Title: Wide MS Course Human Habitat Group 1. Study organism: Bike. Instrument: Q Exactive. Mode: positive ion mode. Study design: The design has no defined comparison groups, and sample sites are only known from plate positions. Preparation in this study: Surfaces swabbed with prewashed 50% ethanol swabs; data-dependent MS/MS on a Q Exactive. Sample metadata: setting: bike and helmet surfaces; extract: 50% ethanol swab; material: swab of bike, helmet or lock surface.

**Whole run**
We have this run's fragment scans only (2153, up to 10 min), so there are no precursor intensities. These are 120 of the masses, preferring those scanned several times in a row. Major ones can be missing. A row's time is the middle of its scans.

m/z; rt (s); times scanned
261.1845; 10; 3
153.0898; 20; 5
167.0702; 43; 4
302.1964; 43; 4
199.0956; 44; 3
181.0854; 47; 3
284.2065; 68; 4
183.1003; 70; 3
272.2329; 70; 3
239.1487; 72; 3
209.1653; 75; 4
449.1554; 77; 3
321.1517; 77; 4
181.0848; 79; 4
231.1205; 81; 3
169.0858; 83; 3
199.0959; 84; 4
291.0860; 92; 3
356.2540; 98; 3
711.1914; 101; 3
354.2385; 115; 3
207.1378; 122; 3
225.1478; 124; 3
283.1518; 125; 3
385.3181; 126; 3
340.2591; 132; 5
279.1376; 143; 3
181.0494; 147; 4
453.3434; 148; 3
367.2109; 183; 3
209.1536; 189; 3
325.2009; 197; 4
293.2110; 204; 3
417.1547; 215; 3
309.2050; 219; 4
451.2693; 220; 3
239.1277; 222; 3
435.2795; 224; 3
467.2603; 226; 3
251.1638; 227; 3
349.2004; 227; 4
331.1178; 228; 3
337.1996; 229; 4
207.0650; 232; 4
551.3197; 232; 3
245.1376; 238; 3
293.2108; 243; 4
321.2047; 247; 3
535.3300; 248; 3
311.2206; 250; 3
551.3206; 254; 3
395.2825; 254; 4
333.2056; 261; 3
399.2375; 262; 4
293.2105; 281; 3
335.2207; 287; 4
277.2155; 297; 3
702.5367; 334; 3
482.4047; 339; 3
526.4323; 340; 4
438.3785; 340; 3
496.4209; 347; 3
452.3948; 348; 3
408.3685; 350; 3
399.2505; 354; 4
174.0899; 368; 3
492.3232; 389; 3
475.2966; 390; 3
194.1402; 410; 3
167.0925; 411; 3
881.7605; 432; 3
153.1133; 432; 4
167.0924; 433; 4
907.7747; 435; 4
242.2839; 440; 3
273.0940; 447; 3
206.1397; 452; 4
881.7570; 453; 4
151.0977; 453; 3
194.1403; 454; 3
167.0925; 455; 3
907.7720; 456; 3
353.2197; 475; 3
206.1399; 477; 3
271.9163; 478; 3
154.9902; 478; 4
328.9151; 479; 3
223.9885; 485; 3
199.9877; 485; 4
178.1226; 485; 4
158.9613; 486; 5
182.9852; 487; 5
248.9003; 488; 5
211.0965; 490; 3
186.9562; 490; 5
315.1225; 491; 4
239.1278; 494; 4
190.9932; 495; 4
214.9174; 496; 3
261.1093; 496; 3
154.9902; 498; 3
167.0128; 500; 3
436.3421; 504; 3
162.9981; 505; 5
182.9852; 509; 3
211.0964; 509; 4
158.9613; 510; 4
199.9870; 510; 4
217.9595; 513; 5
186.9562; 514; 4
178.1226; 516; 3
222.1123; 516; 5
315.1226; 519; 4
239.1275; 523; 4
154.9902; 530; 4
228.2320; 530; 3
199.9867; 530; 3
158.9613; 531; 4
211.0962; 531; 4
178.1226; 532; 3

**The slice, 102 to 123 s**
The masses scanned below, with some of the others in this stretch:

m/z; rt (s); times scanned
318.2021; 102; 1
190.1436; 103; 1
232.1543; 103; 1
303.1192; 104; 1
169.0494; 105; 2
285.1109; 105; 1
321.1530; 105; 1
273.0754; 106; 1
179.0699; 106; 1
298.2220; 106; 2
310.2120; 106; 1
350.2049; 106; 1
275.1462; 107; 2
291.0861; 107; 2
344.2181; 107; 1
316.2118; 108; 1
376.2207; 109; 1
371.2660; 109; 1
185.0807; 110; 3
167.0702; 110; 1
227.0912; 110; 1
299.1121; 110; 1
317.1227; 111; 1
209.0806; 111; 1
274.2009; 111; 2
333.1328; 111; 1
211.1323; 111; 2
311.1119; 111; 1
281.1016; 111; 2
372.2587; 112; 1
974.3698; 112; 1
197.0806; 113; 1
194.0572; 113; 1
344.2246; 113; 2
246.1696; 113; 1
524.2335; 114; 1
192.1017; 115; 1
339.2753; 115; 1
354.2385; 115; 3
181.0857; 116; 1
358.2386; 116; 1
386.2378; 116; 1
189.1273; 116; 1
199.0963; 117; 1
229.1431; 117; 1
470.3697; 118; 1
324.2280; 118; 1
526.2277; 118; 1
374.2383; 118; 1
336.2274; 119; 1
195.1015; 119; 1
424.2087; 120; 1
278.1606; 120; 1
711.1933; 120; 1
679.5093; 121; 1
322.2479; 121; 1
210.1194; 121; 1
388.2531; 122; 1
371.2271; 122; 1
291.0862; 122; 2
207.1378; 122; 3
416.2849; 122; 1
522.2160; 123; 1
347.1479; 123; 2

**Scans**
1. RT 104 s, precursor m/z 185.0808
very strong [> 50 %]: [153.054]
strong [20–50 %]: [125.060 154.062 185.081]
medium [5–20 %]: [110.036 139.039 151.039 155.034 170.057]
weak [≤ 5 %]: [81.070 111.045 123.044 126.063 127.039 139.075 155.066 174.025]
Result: [M+H]+ of 3,4,5-Trimethoxyphenol (C9H12O4); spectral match. COc1cc(O)cc(OC)c1OC.
Peak formulas, by exact mass:
185.081 C9H13O4+ (precursor)
155.034 C7H7O4+ loss of C2H6
154.062 C8H10O3+•
153.054 C8H9O3+ loss of CH4O
139.039 C7H7O3+ loss of C2H6O
127.039 C6H7O3+ loss of C3H6O
125.060 C7H9O2+ loss of C2H4O2
123.044 C7H7O2+ loss of C2H6O2
111.045 C6H7O2+ loss of C3H6O2

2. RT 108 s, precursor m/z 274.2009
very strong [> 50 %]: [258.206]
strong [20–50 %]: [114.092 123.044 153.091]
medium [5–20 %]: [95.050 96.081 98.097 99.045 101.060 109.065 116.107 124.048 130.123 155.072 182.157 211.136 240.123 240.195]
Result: Ion formula probably C14H28NO4+. This scan alone may not settle the call.

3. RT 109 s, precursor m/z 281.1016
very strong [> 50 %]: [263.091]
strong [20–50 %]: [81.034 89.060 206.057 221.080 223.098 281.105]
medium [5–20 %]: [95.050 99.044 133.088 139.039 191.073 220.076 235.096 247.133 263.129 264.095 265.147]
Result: Ion formula C14H17O6+; adduct and structure open.
Peak formulas, by exact mass:
281.105 C14H17O6+ (precursor)
263.091 C14H15O5+ loss of H2O
235.096 C13H15O4+ loss of CH2O2
221.080 C12H13O4+ loss of C2H4O2
206.057 C11H10O4+•
139.039 C7H7O3+ loss of C7H10O3
99.044 C5H7O2+ loss of C9H10O4
95.050 C6H7O+ loss of C8H10O5
89.060 C4H9O2+ loss of C10H8O4
81.034 C5H5O+

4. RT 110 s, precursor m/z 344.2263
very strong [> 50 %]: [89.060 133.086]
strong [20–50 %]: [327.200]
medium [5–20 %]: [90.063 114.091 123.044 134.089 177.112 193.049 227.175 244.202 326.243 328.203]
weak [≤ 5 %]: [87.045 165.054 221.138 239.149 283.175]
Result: Best structure, with high confidence: heptaethylene glycol, OCCOCCOCCOCCOCCOCCOCCO (C14H30O8, [M+NH4]+). Class: Organooxygen compounds.
Possible structures for C14H30O8 [M+NH4]+ (probability):
heptaethylene glycol, OCCOCCOCCOCCOCCOCCOCCO: 0.93
not listed: 0.07
Peak formulas, by exact mass:
177.112 C8H17O4+
165.054 C9H9O3+
133.086 C6H13O3+
123.044 C7H7O2+
89.060 C4H9O2+

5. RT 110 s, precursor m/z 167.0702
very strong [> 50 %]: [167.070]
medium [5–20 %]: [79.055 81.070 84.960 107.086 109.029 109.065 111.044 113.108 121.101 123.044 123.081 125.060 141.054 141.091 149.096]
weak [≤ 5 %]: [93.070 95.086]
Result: Ion formula C9H11O3+; adduct and structure open.
Peak formulas, by exact mass:
167.070 C9H11O3+ (precursor)
141.054 C7H9O3+ loss of C2H2
125.060 C7H9O2+ loss of C2H2O
123.044 C7H7O2+ loss of C2H4O
111.044 C6H7O2+ loss of C3H4O
109.065 C7H9O+ loss of C2H2O2
109.029 C6H5O2+ loss of C3H6O
95.086 C7H11+ loss of C2O3
93.070 C7H9+ loss of C2H2O3
81.070 C6H9+ loss of C3H2O3
79.055 C6H7+ loss of C3H4O3

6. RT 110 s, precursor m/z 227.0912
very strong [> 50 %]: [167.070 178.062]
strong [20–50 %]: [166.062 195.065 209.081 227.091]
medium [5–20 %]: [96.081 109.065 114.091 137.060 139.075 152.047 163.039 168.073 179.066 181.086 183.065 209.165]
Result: Ion formula C11H15O5+; adduct and structure open.
Peak formulas, by exact mass:
227.091 C11H15O5+ (precursor)
209.081 C11H13O4+ loss of H2O
195.065 C10H11O4+ loss of CH4O
183.065 C9H11O4+ loss of C2H4O
181.086 C10H13O3+ loss of CH2O2
178.062 C10H10O3+•
167.070 C9H11O3+ loss of C2H4O2
166.062 C9H10O3+•
163.039 C9H7O3+
139.075 C8H11O2+ loss of C3H4O3
137.060 C8H9O2+ loss of C3H6O3
109.065 C7H9O+ loss of C4H6O4

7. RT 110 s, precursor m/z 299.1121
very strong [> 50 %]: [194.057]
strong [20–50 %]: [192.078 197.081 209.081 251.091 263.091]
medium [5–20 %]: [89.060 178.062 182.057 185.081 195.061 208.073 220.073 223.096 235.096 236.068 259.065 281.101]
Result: Ion formula C14H19O7+; adduct and structure open.
Peak formulas, by exact mass:
281.101 C14H17O6+ loss of H2O
263.091 C14H15O5+ loss of 2 H2O
251.091 C13H15O5+ loss of CH4O2
236.068 C12H12O5+•
235.096 C13H15O4+ loss of CH2O2 + H2O
223.096 C12H15O4+ loss of C2H4O3
220.073 C12H12O4+•
209.081 C11H13O4+ loss of C3H6O3
208.073 C11H12O4+•
197.081 C10H13O4+ loss of C4H6O3
194.057 C10H10O4+•
192.078 C11H12O3+•
185.081 C9H13O4+ loss of C5H6O3
182.057 C9H10O4+•
89.060 C4H9O2+

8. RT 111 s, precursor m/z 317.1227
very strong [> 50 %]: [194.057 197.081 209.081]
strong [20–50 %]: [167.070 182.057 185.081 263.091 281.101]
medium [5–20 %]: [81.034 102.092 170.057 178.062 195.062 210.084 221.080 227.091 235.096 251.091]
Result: Ion C14H21O8+, likely [M+H]+ of C14H20O8; structure open.
Peak formulas, by exact mass:
281.101 C14H17O6+ loss of 2 H2O
263.091 C14H15O5+ loss of 3 H2O
251.091 C13H15O5+
235.096 C13H15O4+
227.091 C11H15O5+ loss of C3H6O3
221.080 C12H13O4+
209.081 C11H13O4+ loss of C3H8O4
197.081 C10H13O4+ loss of C4H8O4
194.057 C10H10O4+•
185.081 C9H13O4+ loss of C5H8O4
182.057 C9H10O4+•
178.062 C10H10O3+•
170.057 C8H10O4+•
167.070 C9H11O3+ loss of C5H10O5
81.034 C5H5O+

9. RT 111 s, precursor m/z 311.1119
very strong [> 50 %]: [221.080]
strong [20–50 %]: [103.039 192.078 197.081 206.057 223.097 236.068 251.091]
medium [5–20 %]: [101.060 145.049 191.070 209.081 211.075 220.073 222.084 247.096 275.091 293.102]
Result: Ion formula C15H19O7+; adduct and structure open.
Peak formulas, by exact mass:
293.102 C15H17O6+ loss of H2O
275.091 C15H15O5+ loss of 2 H2O
251.091 C13H15O5+ loss of C2H4O2
247.096 C14H15O4+ loss of CH2O2 + H2O
236.068 C12H12O5+•
223.097 C12H15O4+ loss of C3H4O3
221.080 C12H13O4+ loss of C3H6O3
220.073 C12H12O4+•
211.075 C14H11O2+
209.081 C11H13O4+ loss of C4H6O3
206.057 C11H10O4+•
197.081 C10H13O4+ loss of C5H6O3
192.078 C11H12O3+•
191.070 C11H11O3+ loss of C4H8O4
145.049 C6H9O4+ loss of C9H10O3
103.039 C4H7O3+
101.060 C5H9O2+

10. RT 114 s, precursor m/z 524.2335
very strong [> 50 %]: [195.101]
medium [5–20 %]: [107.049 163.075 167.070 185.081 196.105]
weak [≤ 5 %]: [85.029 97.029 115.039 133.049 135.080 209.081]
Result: Ion C22H38NO13+, likely [M+NH4]+ of C22H34O13; structure open.
Peak formulas, by exact mass:
195.101 C11H15O3+
185.081 C9H13O4+
167.070 C9H11O3+
163.075 C10H11O2+
107.049 C7H7O+
85.029 C4H5O2+

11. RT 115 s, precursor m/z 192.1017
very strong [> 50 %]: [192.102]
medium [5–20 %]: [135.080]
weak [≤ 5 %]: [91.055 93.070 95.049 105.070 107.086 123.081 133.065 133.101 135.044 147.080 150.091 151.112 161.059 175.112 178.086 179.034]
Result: Ion formula C11H14NO2+; adduct and structure open.
Peak formulas, by exact mass:
192.102 C11H14NO2+ (precursor)
178.086 C10H12NO2+ loss of CH2
161.059 C10H9O2+ loss of CH5N
150.091 C9H12NO+ loss of C2H2O
147.080 C10H11O+ loss of CH3NO
135.044 C8H7O2+ loss of C3H7N
133.101 C10H13+ loss of CHNO2
133.065 C9H9O+ loss of C2H5NO
107.086 C8H11+ loss of C3H3NO2
105.070 C8H9+ loss of C3H5NO2
95.049 C6H7O+ loss of C5H7NO
93.070 C7H9+ loss of C4H5NO2
91.055 C7H7+ loss of C4H7NO2

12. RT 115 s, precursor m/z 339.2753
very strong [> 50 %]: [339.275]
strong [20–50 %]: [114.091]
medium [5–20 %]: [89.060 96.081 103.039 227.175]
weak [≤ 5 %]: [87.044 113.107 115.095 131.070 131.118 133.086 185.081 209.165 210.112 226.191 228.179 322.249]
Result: Ion formula probably C18H35N4O2+.
Peak formulas, by exact mass:
339.275 C18H35N4O2+ (precursor)
322.249 C18H32N3O2+ loss of NH3
227.175 C12H23N2O2+ loss of C6H12N2
226.191 C12H24N3O+ loss of C6H11NO
209.165 C12H21N2O+ loss of C6H14N2O
131.118 C6H15N2O+
114.091 C6H12NO+
113.107 C6H13N2+
96.081 C6H10N+
87.044 C4H7O2+

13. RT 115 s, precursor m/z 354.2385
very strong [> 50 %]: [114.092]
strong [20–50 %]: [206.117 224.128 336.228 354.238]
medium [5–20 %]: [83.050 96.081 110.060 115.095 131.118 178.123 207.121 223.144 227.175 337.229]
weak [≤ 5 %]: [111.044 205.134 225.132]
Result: Ion formula C18H32N3O4+; adduct and structure open.
Peak formulas, by exact mass:
354.238 C18H32N3O4+ (precursor)
336.228 C18H30N3O3+ loss of H2O
227.175 C12H23N2O2+ loss of C6H9NO2
224.128 C12H18NO3+ loss of C6H14N2O
223.144 C12H19N2O2+ loss of C6H13NO2
206.117 C12H16NO2+ loss of C6H16N2O2
178.123 C11H16NO+ loss of C7H16N2O3
131.118 C6H15N2O+
114.092 C6H12NO+
111.044 C6H7O2+
110.060 C6H8NO+
96.081 C6H10N+
83.050 C5H7O+

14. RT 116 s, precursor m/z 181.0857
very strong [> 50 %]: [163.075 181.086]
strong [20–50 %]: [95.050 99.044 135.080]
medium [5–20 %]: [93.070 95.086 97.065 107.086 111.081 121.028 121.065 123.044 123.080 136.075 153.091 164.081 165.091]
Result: Ion formula C10H13O3+; adduct and structure open.
Peak formulas, by exact mass:
181.086 C10H13O3+ (precursor)
163.075 C10H11O2+ loss of H2O
153.091 C9H13O2+ loss of CO
123.044 C7H7O2+ loss of C3H6O
121.065 C8H9O+ loss of C2H4O2
121.028 C7H5O2+ loss of C3H8O
111.081 C7H11O+ loss of C3H2O2
107.086 C8H11+ loss of C2H2O3
99.044 C5H7O2+ loss of C5H6O
97.065 C6H9O+ loss of C4H4O2
95.086 C7H11+ loss of C3H2O3
95.050 C6H7O+ loss of C4H6O2
93.070 C7H9+ loss of C3H4O3

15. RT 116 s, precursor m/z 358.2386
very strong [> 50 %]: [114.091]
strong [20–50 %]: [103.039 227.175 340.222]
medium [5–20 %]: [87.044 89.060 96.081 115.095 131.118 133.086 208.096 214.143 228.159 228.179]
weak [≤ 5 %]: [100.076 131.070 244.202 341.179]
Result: Fragments with one fitting formula: 133.086 C6H13O3+, 131.118 C6H15N2O+, 114.091 C6H12NO+, 103.039 C4H7O3+, 96.081 C6H10N+, 89.060 C4H9O2+, 87.044 C4H7O2+. Formula: undetermined. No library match.

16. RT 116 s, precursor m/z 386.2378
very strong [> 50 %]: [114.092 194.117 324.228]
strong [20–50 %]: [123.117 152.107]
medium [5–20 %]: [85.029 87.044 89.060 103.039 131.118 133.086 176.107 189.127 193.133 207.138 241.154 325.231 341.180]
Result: Ion formula C16H36NO9+; adduct and structure open. This scan alone may not settle the call.
Peak formulas, by exact mass:
341.180 C14H29O9+ loss of C2H7N
207.138 C13H19O2+
194.117 C11H16NO2+
189.127 C13H17O+
176.107 C11H14NO+
152.107 C9H14NO+
133.086 C6H13O3+
123.117 C9H15+
103.039 C4H7O3+
89.060 C4H9O2+
87.044 C4H7O2+
85.029 C4H5O2+

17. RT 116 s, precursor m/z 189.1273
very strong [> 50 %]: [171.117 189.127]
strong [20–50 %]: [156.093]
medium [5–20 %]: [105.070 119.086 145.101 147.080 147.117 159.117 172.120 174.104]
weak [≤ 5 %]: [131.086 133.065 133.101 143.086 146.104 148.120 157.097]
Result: Ion formula C13H17O+; adduct and structure open.
Peak formulas, by exact mass:
189.127 C13H17O+ (precursor)
171.117 C13H15+ loss of H2O
159.117 C12H15+ loss of CH2O
156.093 C12H12+•
147.117 C11H15+ loss of C2H2O
147.080 C10H11O+ loss of C3H6
145.101 C11H13+ loss of C2H4O
143.086 C11H11+ loss of C2H6O
133.101 C10H13+ loss of C3H4O
133.065 C9H9O+ loss of C4H8
131.086 C10H11+ loss of C3H6O
119.086 C9H11+ loss of C4H6O
105.070 C8H9+ loss of C5H8O

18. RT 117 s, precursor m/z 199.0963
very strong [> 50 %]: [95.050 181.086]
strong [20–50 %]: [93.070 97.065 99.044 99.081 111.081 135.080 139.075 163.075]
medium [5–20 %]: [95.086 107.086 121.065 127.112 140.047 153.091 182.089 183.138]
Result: Ion C10H15O4+, likely [M+H]+ of C10H14O4; structure open.
Peak formulas, by exact mass:
181.086 C10H13O3+ loss of H2O
163.075 C10H11O2+ loss of 2 H2O
153.091 C9H13O2+ loss of CH2O2
140.047 C7H8O3+•
139.075 C8H11O2+ loss of C2H4O2
127.112 C8H15O+ loss of C2O3
121.065 C8H9O+ loss of C2H6O3
111.081 C7H11O+ loss of C3H4O3
107.086 C8H11+ loss of C2H4O4
99.081 C6H11O+ loss of C4H4O3
99.044 C5H7O2+ loss of C5H8O2
97.065 C6H9O+ loss of C4H6O3
95.086 C7H11+ loss of C3H4O4
95.050 C6H7O+ loss of C4H8O3
93.070 C7H9+ loss of C3H6O4

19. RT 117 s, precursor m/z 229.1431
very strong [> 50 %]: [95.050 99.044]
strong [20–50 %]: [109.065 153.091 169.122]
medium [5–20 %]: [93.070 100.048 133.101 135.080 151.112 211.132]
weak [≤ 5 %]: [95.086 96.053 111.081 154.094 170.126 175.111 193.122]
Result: Ion C12H21O4+, likely [M+H]+ of C12H20O4; structure open.
Peak formulas, by exact mass:
211.132 C12H19O3+ loss of H2O
193.122 C12H17O2+ loss of 2 H2O
175.111 C12H15O+ loss of 3 H2O
169.122 C10H17O2+ loss of C2H4O2
153.091 C9H13O2+ loss of C3H8O2
151.112 C10H15O+ loss of C2H6O3
133.101 C10H13+
111.081 C7H11O+ loss of C5H10O3
109.065 C7H9O+ loss of C5H12O3
99.044 C5H7O2+ loss of C7H14O2
95.086 C7H11+ loss of C5H10O4
95.050 C6H7O+ loss of C6H14O3
93.070 C7H9+ loss of C5H12O4

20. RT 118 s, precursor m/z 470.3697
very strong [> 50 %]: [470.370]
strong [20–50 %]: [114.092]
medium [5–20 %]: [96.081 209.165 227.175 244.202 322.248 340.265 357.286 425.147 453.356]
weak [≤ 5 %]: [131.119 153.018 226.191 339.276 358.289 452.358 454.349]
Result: Ion formula C24H48N5O4+; adduct and structure open. Class: Carboxylic acids and derivatives.
Peak formulas, by exact mass:
470.370 C24H48N5O4+ (precursor)
357.286 C18H37N4O3+ loss of C6H11NO
339.276 C18H35N4O2+ loss of C6H13NO2
322.248 C18H32N3O2+ loss of C6H16N2O2
244.202 C12H26N3O2+
227.175 C12H23N2O2+
226.191 C12H24N3O+
209.165 C12H21N2O+
153.018 C7H5O4+
114.092 C6H12NO+
96.081 C6H10N+

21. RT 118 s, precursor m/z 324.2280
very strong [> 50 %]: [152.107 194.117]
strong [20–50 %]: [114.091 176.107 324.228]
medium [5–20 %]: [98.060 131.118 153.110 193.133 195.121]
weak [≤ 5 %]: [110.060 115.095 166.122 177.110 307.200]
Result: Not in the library, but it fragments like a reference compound (CC(=O)NCCCCNCc1ccco1) offset by +113.0841 = +C6H11NO. (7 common, 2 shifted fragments) Ion C17H30N3O3+, neutral C17H29N3O3. Likely change: a leucine or isoleucine residue added. The scaffold is a hypothesis.
Peak formulas, by exact mass:
324.228 C17H30N3O3+ (precursor)
194.117 C11H16NO2+ loss of C6H14N2O
193.133 C11H17N2O+ loss of C6H13NO2
166.122 C10H16NO+ loss of C7H14N2O2
152.107 C9H14NO+ loss of C8H16N2O2
131.118 C6H15N2O+ loss of C11H15NO2
114.091 C6H12NO+
110.060 C6H8NO+
98.060 C5H8NO+

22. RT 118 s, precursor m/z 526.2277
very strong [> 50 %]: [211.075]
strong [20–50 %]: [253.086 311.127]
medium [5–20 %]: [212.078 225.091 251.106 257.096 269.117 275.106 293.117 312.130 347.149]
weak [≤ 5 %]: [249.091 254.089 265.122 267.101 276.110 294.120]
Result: Ion C25H36NO11+, likely [M+NH4]+ of C25H32O11; structure open. Class: Diarylheptanoids.
Peak formulas, by exact mass:
347.149 C19H23O6+ loss of C6H13NO5
275.106 C19H15O2+
269.117 C17H17O3+
265.122 C18H17O2+
257.096 C19H13O+
253.086 C16H13O3+
251.106 C17H15O2+
225.091 C15H13O2+
211.075 C14H11O2+

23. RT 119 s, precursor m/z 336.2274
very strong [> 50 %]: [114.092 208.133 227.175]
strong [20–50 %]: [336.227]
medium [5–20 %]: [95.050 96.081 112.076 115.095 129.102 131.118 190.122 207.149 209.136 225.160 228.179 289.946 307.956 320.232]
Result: Ion formula C18H30N3O3+; adduct and structure open. This ion alone may not settle the call.
Peak formulas, by exact mass:
336.227 C18H30N3O3+ (precursor)
227.175 C12H23N2O2+ loss of C6H7NO
225.160 C12H21N2O2+ loss of C6H9NO
208.133 C12H18NO2+ loss of C6H12N2O
207.149 C12H19N2O+ loss of C6H11NO2
190.122 C12H16NO+ loss of C6H14N2O2
131.118 C6H15N2O+
129.102 C6H13N2O+
114.092 C6H12NO+
112.076 C6H10NO+
96.081 C6H10N+
95.050 C6H7O+

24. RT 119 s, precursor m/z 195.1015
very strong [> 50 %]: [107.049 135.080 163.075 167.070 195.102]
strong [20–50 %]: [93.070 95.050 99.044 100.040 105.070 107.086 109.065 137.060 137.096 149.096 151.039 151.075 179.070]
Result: Ion formula C11H15O3+; adduct and structure open.
Possible structures for C11H14O3 [M+H]+ (probability):
2,6-Dimethoxy-4-(1-propenyl)phenol, CC=Cc1cc(OC)c(O)c(OC)c1: 0.15
not listed: 0.85
Peak formulas, by exact mass:
195.102 C11H15O3+ (precursor)
179.070 C10H11O3+ loss of CH4
167.070 C9H11O3+ loss of C2H4
163.075 C10H11O2+ loss of CH4O
151.075 C9H11O2+ loss of C2H4O
151.039 C8H7O3+ loss of C3H8
149.096 C10H13O+ loss of CH2O2
137.096 C9H13O+ loss of C2H2O2
137.060 C8H9O2+ loss of C3H6O
109.065 C7H9O+ loss of C4H6O2
107.086 C8H11+ loss of C3H4O3
107.049 C7H7O+ loss of C4H8O2
105.070 C8H9+ loss of C3H6O3
99.044 C5H7O2+ loss of C6H8O
95.050 C6H7O+ loss of C5H8O2
93.070 C7H9+ loss of C4H6O3

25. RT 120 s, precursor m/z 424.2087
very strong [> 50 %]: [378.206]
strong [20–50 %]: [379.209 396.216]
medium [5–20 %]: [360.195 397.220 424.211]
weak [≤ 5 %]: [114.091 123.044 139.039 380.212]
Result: Ion formula probably C25H30NO5+.
Peak formulas, by exact mass:
424.211 C25H30NO5+ (precursor)
396.216 C24H30NO4+ loss of CO
378.206 C24H28NO3+ loss of CH2O2
360.195 C24H26NO2+ loss of CH2O2 + H2O
139.039 C7H7O3+

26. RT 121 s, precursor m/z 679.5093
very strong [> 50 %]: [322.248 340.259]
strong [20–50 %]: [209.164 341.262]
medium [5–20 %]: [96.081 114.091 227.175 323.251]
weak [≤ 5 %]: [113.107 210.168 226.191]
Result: Ion formula probably C36H67N6O6+.
Peak formulas, by exact mass:
340.259 C18H34N3O3+
322.248 C18H32N3O2+
227.175 C12H23N2O2+
209.164 C12H21N2O+
114.091 C6H12NO+
96.081 C6H10N+

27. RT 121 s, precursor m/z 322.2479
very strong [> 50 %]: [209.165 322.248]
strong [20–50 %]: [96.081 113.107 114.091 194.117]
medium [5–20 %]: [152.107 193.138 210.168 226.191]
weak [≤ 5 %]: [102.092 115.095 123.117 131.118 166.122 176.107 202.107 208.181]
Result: Ion formula probably C18H32N3O2+. This ion alone may not settle the call.
Peak formulas, by exact mass:
322.248 C18H32N3O2+ (precursor)
226.191 C12H24N3O+ loss of C6H8O
209.165 C12H21N2O+ loss of C6H11NO
194.117 C11H16NO2+ loss of C7H16N2
176.107 C11H14NO+ loss of C7H18N2O
152.107 C9H14NO+ loss of C9H18N2O
114.091 C6H12NO+
113.107 C6H13N2+
102.092 C5H12NO+
96.081 C6H10N+

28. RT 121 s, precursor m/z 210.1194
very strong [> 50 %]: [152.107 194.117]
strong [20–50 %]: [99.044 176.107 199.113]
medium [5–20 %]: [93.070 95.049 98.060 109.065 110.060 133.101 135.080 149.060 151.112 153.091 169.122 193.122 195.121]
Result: Fragments with one fitting formula: 133.101 C10H13+. Formula: undetermined. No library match.

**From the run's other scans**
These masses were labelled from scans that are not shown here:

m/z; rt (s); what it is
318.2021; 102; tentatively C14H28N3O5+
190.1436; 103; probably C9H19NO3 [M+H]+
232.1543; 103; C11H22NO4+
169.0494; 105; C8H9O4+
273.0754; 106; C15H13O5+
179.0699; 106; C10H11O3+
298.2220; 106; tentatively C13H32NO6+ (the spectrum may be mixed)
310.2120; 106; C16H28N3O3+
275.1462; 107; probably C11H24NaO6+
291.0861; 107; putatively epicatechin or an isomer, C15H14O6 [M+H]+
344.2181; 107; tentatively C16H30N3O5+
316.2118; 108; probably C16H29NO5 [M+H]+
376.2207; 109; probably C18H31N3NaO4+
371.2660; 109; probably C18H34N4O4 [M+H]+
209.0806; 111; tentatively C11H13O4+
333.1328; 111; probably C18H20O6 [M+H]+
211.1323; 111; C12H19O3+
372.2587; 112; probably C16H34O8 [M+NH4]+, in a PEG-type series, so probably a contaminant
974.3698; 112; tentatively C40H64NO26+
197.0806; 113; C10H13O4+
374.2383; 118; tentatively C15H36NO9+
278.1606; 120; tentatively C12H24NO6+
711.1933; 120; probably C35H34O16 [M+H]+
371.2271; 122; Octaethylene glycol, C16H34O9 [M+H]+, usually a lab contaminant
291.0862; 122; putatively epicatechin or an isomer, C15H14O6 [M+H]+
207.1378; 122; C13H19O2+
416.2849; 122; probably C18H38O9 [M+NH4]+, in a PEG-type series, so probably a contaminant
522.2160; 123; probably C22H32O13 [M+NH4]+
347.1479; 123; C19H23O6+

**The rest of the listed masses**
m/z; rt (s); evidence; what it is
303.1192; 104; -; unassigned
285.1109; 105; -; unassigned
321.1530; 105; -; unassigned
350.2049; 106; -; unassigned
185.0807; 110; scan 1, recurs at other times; putatively 3,4,5-Trimethoxyphenol, C9H12O4 [M+H]+ (perhaps background, or a peak's tail)
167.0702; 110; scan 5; C9H11O3+
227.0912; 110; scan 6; C11H15O5+
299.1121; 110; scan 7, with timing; probably [M+H-H2O]+ of the molecule that gives 317.1227 (C14H20O8)
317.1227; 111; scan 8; probably C14H20O8 [M+H]+
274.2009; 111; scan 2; tentatively C14H28NO4+
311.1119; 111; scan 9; C15H19O7+
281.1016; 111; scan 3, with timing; probably [M+H-2H2O]+ of the molecule that gives 317.1227 (C14H20O8)
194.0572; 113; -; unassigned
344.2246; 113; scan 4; heptaethylene glycol, C14H30O8 [M+NH4]+, usually a lab contaminant
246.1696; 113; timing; probably [M+NH4]+ of the molecule that gives 229.1431 (C12H20O4)
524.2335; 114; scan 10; probably C22H34O13 [M+NH4]+
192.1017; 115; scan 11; C11H14NO2+
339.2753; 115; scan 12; tentatively C18H35N4O2+
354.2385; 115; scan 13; C18H32N3O4+
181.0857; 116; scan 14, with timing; probably [M+H-H2O]+ of the molecule that gives 199.0963 (C10H14O4)
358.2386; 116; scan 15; unassigned
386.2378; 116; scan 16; probably C16H36NO9+
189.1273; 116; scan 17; C13H17O+
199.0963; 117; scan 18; probably C10H14O4 [M+H]+
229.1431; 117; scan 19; probably C12H20O4 [M+H]+
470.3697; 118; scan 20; C24H48N5O4+
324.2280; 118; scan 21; C17H30N3O3+
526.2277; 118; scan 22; probably C25H32O11 [M+NH4]+
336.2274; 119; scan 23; probably C18H30N3O3+
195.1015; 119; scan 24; C11H15O3+
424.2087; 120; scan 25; tentatively C25H30NO5+
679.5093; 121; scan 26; tentatively C36H67N6O6+
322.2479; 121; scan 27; tentatively C18H32N3O2+
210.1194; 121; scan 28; unassigned
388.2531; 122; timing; probably [M+NH4]+ of the molecule that gives 371.2271 (Octaethylene glycol), usually a lab contaminant

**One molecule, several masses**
- At 111 s, 3 masses probably come from one molecule, C14H20O8: 317.1227 [M+H]+, 299.1121 [M+H-H2O]+ and 281.1016 [M+H-2H2O]+.
- At 117 s, 2 masses probably come from one molecule, C10H14O4: 199.0963 [M+H]+ and 181.0857 [M+H-H2O]+.
- At 117 s, 2 masses probably come from one molecule, C12H20O4: 229.1431 [M+H]+ and 246.1696 [M+NH4]+.
- At 122 s, 2 masses probably come from one molecule, Octaethylene glycol (C16H34O9), usually a lab contaminant: 371.2271 [M+H]+ and 388.2531 [M+NH4]+.